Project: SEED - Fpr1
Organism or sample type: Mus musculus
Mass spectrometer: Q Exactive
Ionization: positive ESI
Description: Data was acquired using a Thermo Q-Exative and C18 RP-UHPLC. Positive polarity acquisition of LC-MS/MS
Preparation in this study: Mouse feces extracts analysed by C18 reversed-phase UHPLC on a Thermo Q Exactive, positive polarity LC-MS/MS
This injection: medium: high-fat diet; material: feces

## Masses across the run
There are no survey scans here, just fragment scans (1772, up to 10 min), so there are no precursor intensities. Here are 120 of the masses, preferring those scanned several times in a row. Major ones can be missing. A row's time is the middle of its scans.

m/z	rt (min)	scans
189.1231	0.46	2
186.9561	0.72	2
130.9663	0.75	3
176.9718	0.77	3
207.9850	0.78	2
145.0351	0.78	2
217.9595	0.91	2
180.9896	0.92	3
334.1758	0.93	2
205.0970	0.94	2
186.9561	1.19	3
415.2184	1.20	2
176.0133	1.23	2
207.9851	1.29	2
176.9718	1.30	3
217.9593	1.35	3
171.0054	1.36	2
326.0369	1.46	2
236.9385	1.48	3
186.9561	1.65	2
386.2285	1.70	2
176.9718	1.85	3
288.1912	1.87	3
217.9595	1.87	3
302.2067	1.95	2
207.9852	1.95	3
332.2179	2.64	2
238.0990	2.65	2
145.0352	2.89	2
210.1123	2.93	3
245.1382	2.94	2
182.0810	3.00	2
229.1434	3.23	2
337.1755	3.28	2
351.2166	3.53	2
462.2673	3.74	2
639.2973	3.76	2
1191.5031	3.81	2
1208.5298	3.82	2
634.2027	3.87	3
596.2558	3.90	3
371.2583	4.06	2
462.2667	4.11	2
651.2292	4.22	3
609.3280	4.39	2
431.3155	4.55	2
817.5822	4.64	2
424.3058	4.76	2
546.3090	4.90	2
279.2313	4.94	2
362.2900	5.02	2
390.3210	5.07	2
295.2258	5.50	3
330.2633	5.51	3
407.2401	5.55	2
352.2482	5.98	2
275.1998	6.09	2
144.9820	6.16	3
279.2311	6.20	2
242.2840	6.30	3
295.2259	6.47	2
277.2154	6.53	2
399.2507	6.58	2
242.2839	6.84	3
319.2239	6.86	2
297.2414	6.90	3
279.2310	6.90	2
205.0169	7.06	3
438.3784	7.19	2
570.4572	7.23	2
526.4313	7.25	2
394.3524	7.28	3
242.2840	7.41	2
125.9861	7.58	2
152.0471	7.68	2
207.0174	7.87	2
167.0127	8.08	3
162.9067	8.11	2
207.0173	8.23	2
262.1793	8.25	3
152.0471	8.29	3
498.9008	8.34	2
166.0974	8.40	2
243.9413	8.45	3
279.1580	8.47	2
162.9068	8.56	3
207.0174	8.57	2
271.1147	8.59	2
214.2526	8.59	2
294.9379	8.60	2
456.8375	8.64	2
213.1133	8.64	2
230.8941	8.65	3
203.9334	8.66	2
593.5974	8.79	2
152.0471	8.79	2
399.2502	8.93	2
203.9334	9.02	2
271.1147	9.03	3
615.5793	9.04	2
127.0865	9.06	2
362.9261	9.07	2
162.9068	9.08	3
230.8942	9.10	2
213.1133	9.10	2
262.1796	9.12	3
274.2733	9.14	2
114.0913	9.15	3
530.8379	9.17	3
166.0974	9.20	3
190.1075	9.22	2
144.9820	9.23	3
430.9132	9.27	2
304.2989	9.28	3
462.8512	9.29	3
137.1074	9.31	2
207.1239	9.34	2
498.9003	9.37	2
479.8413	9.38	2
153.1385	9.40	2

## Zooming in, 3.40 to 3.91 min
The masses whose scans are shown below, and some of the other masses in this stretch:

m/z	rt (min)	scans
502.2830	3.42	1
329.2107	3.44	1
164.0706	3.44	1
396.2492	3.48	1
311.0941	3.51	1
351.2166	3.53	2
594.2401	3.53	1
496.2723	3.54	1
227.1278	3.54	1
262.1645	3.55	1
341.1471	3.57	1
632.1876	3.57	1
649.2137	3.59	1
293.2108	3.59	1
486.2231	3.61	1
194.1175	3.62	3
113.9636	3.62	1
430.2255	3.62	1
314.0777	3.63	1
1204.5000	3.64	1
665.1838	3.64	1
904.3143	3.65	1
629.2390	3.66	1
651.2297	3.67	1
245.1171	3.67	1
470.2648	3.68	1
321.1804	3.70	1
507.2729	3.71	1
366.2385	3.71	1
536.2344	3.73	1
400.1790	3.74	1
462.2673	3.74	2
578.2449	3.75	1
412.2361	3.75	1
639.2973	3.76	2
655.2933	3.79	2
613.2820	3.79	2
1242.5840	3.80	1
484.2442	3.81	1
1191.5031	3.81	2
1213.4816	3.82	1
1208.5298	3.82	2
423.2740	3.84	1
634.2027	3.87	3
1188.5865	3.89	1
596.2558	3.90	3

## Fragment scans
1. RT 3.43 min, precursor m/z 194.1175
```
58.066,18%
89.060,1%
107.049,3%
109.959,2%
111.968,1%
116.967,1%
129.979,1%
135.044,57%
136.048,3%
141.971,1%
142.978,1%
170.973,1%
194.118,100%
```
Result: Losses from the precursor: C3H9N to 135.044. Tentatively (4-carboxyphenyl)methyl-trimethylazanium, C[N+](C)(C)Cc1ccc(C(=O)O)cc1 (C11H16NO2, [M]+). (p = 0.58).
Structure candidates for C11H16NO2 [M]+, most likely first:
- 0.58 (4-carboxyphenyl)methyl-trimethylazanium, C[N+](C)(C)Cc1ccc(C(=O)O)cc1
- 0.06 (3-carboxyphenyl)methyl-trimethylazanium, C[N+](C)(C)Cc1cccc(C(=O)O)c1
- 0.36 none of these

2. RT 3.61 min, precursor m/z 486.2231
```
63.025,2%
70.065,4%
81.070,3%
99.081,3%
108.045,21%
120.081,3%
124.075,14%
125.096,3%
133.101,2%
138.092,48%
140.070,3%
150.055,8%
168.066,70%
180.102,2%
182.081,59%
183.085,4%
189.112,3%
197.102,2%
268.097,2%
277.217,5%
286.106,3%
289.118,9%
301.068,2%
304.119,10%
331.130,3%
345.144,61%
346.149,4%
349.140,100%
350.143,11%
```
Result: Small ions: 168.066 C8H10NO3+, 138.092 C8H12NO+, 124.075 C7H10NO+, 108.045 C6H6NO+. Ranked ion formulas (unconfirmed): C25H32N3O7+ 0.35. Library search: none.

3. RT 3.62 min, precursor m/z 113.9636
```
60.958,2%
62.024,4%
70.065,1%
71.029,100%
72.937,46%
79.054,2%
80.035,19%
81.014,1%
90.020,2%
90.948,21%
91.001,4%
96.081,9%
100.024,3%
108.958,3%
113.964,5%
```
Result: Reads as iron adduct ion (FeC2H4NO+). This scan alone may not settle the call. (p = 0.95)

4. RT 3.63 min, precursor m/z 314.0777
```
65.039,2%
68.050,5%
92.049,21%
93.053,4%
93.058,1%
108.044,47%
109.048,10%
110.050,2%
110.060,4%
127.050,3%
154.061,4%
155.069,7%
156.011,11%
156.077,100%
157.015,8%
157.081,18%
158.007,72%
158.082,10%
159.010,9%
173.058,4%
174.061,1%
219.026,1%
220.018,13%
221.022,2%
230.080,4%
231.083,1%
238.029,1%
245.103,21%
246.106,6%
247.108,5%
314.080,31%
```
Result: Small ions: 158.082 C7H12NO3+, 156.077 C6H10N3O2+, 108.044 C6H6NO+, 92.049 C6H6N+, 68.050 C4H6N+. No confident formula. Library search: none.

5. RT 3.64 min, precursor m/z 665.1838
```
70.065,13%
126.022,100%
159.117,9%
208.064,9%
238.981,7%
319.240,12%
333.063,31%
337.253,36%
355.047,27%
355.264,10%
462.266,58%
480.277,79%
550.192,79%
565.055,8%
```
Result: Small ions: 159.117 C12H15+, 70.065 C4H8N+. No confident formula. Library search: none.

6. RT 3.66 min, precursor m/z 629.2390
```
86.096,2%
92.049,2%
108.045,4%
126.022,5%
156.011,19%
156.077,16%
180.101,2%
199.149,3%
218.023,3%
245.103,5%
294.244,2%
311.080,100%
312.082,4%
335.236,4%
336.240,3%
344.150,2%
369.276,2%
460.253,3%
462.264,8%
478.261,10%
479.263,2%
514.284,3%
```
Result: Small ions: 156.077 C6H10N3O2+. Ranked ion formulas (unconfirmed): C27H42N4O9PS+ 0.20. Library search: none.

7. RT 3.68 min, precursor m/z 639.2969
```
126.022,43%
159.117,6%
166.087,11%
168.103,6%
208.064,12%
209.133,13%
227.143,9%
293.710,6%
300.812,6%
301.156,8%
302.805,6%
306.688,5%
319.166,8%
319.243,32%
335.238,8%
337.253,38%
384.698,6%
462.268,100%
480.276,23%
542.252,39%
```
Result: Ion formula probably C28H51N2O10S2+. (p = 0.59).
Structure candidates for C28H50N2O10S2 [M+H]+, most likely first:
- 0.10 CC(CCC(=O)NCCS(=O)(=O)O)C1CCC2C3C(O)CC4CC(OS(=O)(=O)OCCN)CCC4(C)C3CC(O)C12C (in silico)
- 0.90 none of these

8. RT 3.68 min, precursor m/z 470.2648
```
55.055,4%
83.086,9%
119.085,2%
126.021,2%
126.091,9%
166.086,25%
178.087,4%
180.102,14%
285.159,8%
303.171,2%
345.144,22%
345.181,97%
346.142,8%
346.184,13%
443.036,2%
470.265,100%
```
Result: Ion formula probably C26H36N3O5+. May be an in-source fragment. (p = 0.89)

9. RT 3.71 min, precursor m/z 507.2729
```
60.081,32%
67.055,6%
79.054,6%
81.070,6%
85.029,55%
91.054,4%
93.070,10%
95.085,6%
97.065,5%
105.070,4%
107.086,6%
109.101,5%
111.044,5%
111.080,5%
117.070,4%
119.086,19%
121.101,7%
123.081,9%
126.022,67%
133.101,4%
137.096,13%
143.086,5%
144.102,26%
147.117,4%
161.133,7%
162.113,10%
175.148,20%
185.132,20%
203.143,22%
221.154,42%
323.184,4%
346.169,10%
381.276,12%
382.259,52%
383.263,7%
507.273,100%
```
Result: C23H43N2O8S+; most likely C23H42N2O8S as [M+H]+. No structure assigned. (p = 0.78).
Structure candidates for C23H42N2O8S [M+H]+, most likely first:
- 0.11 C[N+](C)(C)CC(CC(=O)[O-])OC(=O)CCCCCCCC=CCCCC(=O)NCCS(=O)(=O)O (in silico)
- 0.89 none of these

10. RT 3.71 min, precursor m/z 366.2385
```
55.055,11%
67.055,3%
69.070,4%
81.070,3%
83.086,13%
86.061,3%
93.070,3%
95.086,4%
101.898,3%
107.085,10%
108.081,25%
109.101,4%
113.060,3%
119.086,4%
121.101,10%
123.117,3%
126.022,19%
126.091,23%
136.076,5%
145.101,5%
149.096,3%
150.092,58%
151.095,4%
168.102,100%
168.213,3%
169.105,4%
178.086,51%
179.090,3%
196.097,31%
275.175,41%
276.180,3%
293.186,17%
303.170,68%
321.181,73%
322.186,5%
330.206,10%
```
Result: Losses from the precursor: C2H7N to 321.181, C3H9NO2 to 275.175. Small ions: 150.092 C9H12NO+, 126.091 C7H12NO+, 108.081 C7H10N+, 83.086 C6H11+, 55.055 C4H7+. Ranked ion formulas (unconfirmed): C19H32N3O4+ 0.70. The first would be C19H31N3O4 as [M+H]+. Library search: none.

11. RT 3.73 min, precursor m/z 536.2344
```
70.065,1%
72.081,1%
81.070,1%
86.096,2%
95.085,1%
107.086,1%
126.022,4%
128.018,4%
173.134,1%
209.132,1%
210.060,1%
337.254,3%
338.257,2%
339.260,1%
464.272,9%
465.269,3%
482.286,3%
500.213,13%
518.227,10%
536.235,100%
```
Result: Losses from the precursor: 2 H2O to 500.213. Small ions: 107.086 C8H11+, 86.096 C5H12N+, 81.070 C6H9+, 72.081 C4H10N+, 70.065 C4H8N+. No confident formula. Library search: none.

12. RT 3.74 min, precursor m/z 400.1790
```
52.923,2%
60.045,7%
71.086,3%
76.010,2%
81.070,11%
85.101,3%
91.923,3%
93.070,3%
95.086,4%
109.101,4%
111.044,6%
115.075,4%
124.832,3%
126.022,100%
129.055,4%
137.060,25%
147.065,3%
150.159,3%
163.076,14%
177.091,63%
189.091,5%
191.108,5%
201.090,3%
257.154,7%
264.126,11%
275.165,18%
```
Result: C19H30NO6S+; most likely C19H29NO6S as [M+H]+. No structure assigned. (p = 0.84).
Structure candidates for C19H29NO6S [M+H]+, most likely first:
- 0.17 Cc1cc(O)cc2c1OC(C)(CCCC(C)C(=O)NCCS(=O)(=O)O)CC2 (in silico)
- 0.83 none of these

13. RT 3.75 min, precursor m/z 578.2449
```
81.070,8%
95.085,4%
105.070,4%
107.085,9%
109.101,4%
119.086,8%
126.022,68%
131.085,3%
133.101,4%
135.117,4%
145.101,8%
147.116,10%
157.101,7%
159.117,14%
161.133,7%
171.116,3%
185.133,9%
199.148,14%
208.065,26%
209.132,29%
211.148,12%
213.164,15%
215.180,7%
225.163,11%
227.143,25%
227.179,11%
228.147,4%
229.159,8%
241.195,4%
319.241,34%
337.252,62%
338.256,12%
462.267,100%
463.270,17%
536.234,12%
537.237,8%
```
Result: Losses from the precursor: C2H2O to 536.234. Composition C26H44NO9S2+; not identified further. (p = 1.00)

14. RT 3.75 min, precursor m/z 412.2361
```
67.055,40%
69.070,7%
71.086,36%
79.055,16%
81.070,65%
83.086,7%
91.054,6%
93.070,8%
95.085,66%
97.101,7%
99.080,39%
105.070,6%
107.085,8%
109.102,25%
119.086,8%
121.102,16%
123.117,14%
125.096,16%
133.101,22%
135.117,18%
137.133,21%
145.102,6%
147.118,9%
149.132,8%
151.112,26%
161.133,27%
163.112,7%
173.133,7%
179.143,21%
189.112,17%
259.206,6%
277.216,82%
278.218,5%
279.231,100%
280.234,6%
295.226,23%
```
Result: C18H38NO7S+; most likely C18H34O7S as [M+NH4]+. No structure assigned. (p = 0.85)

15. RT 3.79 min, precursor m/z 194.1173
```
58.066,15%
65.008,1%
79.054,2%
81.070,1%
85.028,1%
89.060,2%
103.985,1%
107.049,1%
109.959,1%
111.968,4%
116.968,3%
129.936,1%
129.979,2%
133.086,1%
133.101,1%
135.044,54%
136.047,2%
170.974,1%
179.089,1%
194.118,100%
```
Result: Losses from the precursor: C3H9N to 135.044. Tentatively (4-carboxyphenyl)methyl-trimethylazanium, C[N+](C)(C)Cc1ccc(C(=O)O)cc1 (C11H16NO2, [M]+). (p = 0.57).
Structure candidates for C11H16NO2 [M]+, most likely first:
- 0.57 (4-carboxyphenyl)methyl-trimethylazanium, C[N+](C)(C)Cc1ccc(C(=O)O)cc1
- 0.06 (3-carboxyphenyl)methyl-trimethylazanium, C[N+](C)(C)Cc1cccc(C(=O)O)c1
- 0.37 none of these

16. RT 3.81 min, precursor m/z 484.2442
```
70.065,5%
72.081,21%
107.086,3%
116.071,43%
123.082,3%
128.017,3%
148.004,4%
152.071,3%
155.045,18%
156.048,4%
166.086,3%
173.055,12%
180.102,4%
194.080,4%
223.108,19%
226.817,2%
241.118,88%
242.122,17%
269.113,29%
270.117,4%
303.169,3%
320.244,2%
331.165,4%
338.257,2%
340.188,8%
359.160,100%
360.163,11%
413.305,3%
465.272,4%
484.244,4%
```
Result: Ion formula probably C26H34N3O6+. This scan alone may not settle the call. (p = 0.73)

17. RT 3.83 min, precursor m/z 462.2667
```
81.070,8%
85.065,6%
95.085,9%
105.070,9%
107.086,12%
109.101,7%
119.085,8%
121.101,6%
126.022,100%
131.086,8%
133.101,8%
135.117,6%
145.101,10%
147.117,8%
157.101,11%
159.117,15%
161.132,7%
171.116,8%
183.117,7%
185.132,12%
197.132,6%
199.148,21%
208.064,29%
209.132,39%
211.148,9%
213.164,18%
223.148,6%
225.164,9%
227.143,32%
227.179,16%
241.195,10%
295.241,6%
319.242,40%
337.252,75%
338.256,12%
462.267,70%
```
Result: Ion formula probably C26H40NO4S+. (p = 0.64)

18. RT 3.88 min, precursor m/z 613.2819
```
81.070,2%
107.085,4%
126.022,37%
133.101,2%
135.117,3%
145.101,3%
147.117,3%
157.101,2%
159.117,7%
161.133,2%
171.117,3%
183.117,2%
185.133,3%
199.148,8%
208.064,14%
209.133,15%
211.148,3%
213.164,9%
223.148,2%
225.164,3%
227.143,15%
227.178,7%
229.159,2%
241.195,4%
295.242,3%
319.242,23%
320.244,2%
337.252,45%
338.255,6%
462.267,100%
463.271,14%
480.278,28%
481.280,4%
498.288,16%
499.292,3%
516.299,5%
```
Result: Composition C26H49N2O10S2+; not identified further.

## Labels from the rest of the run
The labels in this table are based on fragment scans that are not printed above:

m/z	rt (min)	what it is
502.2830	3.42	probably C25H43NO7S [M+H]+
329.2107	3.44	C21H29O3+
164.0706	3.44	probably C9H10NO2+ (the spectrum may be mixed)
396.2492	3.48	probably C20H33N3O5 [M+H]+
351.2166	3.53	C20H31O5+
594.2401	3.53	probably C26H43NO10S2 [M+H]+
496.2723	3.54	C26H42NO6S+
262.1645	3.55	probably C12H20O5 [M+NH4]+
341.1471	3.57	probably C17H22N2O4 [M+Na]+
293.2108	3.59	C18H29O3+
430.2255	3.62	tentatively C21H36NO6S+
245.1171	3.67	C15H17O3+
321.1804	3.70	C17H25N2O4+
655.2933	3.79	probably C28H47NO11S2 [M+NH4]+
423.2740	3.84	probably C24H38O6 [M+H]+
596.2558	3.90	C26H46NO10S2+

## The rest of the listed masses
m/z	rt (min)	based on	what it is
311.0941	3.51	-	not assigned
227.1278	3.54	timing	probably [M+H-H2O]+ of the molecule that gives 262.1645 (C12H20O5)
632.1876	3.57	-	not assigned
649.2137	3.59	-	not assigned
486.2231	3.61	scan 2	not assigned
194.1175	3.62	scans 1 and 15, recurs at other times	tentatively (4-carboxyphenyl)methyl-trimethylazanium, C11H16NO2 [M]+, usually a lab contaminant (perhaps background, or a peak's tail)
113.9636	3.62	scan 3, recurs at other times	probably an iron adduct ion (perhaps background, or a peak's tail)
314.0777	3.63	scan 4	not assigned
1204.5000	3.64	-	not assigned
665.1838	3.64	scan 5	not assigned
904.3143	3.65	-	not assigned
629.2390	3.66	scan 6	not assigned
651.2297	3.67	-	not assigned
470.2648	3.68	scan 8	tentatively C26H36N3O5+
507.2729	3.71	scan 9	probably C23H42N2O8S [M+H]+
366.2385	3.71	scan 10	not assigned
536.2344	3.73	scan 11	not assigned
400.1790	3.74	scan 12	probably C19H29NO6S [M+H]+
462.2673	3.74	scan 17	tentatively C26H40NO4S+
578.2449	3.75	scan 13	C26H44NO9S2+
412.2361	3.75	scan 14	probably C18H34O7S [M+NH4]+
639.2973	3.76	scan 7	tentatively C28H51N2O10S2+
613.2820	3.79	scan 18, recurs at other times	probably C26H49N2O10S2+ (perhaps background, or a peak's tail)
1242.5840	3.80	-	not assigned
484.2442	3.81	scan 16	tentatively C26H34N3O6+
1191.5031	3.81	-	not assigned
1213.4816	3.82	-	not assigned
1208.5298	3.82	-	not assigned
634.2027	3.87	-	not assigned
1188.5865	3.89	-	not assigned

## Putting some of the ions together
- At 3.55 min, 2 masses probably come from one molecule, C12H20O5: 262.1645 [M+NH4]+ and 227.1278 [M+H-H2O]+.